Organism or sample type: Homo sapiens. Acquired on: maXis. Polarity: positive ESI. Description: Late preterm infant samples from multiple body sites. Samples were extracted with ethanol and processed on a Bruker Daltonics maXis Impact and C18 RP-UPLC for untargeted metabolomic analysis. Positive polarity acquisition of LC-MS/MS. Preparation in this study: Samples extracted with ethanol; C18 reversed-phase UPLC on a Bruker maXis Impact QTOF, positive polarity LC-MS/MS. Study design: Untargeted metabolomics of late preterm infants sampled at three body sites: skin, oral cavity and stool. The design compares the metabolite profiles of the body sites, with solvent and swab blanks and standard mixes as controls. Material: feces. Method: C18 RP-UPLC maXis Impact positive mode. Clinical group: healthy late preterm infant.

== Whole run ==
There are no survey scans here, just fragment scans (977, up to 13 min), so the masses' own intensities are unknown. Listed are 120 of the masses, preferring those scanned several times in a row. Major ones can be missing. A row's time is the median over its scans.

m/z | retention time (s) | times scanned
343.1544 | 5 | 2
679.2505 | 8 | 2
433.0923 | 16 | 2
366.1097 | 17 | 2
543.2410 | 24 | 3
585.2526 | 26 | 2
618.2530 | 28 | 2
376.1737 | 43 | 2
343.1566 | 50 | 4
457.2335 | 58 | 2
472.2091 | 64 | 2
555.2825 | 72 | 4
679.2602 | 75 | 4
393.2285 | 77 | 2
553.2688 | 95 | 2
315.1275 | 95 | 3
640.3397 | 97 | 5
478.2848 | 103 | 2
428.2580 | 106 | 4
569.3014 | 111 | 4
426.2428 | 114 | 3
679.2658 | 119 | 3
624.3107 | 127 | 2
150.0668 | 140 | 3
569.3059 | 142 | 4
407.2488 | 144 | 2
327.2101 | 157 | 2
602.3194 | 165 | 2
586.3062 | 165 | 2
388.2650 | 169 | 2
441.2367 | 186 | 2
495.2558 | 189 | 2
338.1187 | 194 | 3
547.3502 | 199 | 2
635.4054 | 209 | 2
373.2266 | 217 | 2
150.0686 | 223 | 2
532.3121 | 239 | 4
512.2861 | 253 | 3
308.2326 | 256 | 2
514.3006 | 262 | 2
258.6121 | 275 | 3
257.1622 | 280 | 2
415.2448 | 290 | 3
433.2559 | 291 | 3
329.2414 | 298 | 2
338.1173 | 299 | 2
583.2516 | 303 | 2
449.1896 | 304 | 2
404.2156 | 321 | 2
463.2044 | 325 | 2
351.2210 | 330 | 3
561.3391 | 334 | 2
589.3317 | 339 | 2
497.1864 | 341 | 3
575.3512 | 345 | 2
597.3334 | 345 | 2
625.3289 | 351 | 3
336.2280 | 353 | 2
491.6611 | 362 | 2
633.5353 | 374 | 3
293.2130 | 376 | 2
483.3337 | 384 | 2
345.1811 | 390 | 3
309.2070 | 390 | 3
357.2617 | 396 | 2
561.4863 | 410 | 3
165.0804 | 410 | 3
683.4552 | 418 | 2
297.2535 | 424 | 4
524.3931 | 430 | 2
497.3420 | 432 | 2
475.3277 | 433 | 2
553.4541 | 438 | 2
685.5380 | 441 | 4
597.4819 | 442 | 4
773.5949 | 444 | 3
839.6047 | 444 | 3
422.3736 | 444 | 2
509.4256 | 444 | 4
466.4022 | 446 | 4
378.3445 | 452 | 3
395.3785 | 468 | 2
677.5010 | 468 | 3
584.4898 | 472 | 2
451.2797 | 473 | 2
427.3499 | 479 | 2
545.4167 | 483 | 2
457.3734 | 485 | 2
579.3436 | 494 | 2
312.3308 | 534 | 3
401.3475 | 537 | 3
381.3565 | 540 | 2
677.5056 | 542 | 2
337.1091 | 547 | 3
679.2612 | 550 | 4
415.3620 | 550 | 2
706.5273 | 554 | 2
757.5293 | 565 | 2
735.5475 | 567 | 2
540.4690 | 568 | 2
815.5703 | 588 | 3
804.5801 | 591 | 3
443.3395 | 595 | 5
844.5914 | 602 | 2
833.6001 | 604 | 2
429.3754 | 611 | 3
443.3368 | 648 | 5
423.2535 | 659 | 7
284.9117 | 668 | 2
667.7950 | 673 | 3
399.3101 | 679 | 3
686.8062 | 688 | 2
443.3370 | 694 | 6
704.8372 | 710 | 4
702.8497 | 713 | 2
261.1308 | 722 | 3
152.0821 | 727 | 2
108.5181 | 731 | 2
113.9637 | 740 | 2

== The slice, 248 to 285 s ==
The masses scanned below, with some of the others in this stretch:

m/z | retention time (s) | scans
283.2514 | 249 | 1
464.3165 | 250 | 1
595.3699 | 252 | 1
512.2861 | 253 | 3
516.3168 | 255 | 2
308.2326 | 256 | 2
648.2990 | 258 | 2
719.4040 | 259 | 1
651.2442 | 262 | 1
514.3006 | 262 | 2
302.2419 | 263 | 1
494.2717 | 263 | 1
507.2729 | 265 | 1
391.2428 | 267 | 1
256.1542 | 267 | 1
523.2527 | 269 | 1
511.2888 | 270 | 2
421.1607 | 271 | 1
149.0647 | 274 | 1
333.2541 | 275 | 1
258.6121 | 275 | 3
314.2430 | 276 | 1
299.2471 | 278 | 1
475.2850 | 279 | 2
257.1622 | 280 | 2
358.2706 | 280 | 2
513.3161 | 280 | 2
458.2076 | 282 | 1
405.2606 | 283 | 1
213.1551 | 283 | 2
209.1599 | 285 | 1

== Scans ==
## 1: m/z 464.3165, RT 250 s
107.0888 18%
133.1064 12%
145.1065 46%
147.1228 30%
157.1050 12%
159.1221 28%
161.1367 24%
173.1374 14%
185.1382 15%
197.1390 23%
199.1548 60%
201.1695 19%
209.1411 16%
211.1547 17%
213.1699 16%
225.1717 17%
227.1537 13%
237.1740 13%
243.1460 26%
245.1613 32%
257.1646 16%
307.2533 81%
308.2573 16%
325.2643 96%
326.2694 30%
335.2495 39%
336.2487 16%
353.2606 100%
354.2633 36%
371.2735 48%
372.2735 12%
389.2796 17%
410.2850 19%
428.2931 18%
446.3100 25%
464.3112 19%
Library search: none. No formula scored well. Neutral losses: H2O to 446.3100, 3 H2O to 410.2850.

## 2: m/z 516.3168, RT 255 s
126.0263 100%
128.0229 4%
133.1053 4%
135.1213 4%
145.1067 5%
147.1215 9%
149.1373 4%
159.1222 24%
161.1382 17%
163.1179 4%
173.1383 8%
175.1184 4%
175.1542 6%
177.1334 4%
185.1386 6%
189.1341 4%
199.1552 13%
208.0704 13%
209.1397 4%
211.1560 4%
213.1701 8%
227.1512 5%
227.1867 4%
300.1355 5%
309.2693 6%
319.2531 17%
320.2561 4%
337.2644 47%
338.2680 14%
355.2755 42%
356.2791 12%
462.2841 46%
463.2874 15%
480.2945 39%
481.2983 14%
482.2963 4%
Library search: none. No formula scored well. Neutral losses: 2 H2O to 480.2945, 3 H2O to 462.2841.

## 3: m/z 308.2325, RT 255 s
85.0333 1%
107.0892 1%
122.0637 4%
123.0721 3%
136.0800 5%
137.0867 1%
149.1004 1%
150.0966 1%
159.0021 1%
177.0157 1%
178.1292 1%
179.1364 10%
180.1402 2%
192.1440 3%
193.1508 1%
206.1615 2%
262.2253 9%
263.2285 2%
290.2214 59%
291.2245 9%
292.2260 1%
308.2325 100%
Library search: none. Tentative formulas, best first: C17H30N3O2+, score 0.53. If right, neutral C17H29N3O2, [M+H]+. Neutral losses: H2O to 290.2214.

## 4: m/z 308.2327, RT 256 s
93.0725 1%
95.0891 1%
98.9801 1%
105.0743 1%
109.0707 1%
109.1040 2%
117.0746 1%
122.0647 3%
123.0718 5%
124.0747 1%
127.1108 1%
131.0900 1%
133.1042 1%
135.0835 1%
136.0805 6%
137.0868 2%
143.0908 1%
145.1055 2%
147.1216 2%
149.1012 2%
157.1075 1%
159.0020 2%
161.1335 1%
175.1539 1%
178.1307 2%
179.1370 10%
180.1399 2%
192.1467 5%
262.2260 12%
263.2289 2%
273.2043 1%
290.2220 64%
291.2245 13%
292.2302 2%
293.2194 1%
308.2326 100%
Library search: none. Tentative formulas, best first: C17H30N3O2+, score 0.55. If right, neutral C17H29N3O2, [M+H]+. Neutral losses: H2O to 290.2220.

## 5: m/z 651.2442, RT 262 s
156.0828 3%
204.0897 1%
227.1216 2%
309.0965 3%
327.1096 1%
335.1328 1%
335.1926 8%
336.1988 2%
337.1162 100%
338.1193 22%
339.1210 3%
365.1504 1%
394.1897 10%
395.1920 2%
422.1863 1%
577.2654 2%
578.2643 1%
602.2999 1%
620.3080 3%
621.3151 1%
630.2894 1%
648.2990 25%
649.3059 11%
Ion formula probably C34H36N4NaO8+.

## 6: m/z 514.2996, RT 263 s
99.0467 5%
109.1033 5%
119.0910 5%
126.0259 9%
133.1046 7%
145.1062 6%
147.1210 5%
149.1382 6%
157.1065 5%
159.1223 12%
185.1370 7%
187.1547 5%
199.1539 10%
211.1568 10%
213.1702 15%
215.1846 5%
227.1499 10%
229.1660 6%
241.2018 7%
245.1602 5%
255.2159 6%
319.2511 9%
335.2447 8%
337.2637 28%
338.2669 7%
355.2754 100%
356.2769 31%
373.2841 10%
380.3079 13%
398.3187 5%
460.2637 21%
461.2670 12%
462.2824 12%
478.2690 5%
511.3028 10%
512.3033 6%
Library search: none. No formula scored well. Small ions: 109.1033 C8H13+, 99.0467 C5H7O2+.

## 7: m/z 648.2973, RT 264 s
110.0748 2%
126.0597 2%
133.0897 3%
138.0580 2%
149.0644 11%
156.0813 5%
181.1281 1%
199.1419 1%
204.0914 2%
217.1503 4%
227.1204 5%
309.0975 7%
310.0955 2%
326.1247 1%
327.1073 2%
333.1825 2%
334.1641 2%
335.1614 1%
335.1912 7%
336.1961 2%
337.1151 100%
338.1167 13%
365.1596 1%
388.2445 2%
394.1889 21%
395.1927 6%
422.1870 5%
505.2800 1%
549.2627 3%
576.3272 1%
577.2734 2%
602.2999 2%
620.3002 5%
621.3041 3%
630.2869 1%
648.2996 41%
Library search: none. Tentative formulas, best first: C32H46N3O9S+, score 0.13.

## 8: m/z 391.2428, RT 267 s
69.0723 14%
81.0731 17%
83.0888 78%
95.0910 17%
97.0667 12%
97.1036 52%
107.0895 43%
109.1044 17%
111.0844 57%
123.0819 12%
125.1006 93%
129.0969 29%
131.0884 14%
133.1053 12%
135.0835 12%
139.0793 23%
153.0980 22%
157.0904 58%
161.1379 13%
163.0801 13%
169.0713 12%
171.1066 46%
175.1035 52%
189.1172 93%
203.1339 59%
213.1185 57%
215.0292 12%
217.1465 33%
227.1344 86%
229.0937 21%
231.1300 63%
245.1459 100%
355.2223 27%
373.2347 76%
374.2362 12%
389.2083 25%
Ion formula probably C21H36NaO5+. This ion alone may not settle the call. Much of the strong signal is not assigned to this ion.

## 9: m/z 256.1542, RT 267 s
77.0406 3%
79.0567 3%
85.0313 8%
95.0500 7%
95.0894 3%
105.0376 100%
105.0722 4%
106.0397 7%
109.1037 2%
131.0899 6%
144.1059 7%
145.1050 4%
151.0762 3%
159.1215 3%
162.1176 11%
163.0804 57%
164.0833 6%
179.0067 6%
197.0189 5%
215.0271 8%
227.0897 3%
Ion formula C13H22NO4+; adduct and structure open. A better scan would help confirm this. Much of the strong signal is not assigned to this ion.

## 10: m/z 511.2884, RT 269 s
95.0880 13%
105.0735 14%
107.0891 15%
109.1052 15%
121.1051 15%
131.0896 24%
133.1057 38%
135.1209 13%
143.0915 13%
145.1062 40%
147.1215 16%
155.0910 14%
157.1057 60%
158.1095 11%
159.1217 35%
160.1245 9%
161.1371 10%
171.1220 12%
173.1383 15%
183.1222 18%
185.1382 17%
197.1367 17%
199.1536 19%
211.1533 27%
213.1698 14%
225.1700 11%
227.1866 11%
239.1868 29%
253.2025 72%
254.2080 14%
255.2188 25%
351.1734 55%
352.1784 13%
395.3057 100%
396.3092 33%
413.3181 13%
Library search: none. No formula scored well. Neutral losses: H3PO4 to 413.3181. Small ions: 95.0880 C7H11+.

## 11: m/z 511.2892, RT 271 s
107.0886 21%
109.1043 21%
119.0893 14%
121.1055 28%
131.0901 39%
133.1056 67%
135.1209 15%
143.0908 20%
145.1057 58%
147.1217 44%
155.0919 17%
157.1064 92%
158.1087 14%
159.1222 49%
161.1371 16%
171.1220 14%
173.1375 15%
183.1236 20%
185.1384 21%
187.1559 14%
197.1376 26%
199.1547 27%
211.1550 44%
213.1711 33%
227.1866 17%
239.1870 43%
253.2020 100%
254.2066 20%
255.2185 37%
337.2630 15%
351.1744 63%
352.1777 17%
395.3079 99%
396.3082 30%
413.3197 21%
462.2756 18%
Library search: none. No formula scored well.

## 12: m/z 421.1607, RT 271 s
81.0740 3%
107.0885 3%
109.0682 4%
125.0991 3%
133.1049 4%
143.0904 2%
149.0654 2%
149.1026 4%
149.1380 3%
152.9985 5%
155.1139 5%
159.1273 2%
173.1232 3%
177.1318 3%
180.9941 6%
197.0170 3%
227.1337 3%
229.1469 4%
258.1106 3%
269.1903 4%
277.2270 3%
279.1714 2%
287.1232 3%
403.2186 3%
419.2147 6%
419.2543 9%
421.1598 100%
Ion formula probably C23H26NaO6+. This ion alone may not settle the call.

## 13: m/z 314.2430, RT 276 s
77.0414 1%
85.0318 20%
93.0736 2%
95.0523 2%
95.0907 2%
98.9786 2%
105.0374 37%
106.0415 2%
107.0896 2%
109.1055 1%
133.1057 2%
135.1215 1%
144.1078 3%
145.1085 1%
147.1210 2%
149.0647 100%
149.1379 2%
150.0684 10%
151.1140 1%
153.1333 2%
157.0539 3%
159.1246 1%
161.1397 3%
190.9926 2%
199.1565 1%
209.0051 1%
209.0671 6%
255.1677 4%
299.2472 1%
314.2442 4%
Ion formula probably C18H33O4+. The selected precursor is its M+1 isotope peak.

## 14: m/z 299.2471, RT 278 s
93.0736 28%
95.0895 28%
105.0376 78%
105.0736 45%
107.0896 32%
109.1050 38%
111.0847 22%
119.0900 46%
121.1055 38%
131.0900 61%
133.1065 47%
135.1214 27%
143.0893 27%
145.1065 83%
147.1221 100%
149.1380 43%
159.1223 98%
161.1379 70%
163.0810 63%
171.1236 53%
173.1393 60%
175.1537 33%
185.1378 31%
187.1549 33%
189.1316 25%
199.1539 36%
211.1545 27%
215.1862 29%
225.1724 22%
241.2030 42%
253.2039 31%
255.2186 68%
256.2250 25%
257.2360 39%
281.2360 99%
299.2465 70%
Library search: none. No formula scored well. Neutral losses: H2O to 281.2360, C2H2O to 257.2360.

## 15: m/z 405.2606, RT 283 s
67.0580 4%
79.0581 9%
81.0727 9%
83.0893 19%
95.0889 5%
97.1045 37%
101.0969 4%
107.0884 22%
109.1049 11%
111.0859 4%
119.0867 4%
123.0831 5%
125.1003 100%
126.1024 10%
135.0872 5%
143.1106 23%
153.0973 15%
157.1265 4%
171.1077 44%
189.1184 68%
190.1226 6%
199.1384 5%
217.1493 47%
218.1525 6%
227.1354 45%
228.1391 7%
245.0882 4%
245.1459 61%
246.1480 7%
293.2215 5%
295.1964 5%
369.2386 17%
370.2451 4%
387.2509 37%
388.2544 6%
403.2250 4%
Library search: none. No formula scored well. Neutral losses: H2O to 387.2509, 2 H2O to 369.2386. Small ions: 123.0831 C8H11O+.

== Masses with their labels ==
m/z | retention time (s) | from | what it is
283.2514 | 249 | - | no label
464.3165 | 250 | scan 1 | no label
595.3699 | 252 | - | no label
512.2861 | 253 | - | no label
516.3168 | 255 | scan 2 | no label
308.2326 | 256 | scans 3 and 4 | no label
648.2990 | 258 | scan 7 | no label
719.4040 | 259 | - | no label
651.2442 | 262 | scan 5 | tentatively C34H36N4NaO8+
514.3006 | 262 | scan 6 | no label
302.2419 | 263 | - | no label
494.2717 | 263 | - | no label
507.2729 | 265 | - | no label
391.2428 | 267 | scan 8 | tentatively C21H36NaO5+ (the spectrum may be mixed)
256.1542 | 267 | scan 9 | probably C13H22NO4+ (the spectrum may be mixed)
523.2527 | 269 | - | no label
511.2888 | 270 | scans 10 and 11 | no label
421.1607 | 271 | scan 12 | tentatively C23H26NaO6+
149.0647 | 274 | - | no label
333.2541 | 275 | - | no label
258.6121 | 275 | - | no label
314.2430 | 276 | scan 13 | perhaps an isotope peak of C18H33O4+
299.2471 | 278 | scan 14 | no label
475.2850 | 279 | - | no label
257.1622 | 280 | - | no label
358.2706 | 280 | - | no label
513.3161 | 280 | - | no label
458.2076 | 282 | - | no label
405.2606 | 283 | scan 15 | no label
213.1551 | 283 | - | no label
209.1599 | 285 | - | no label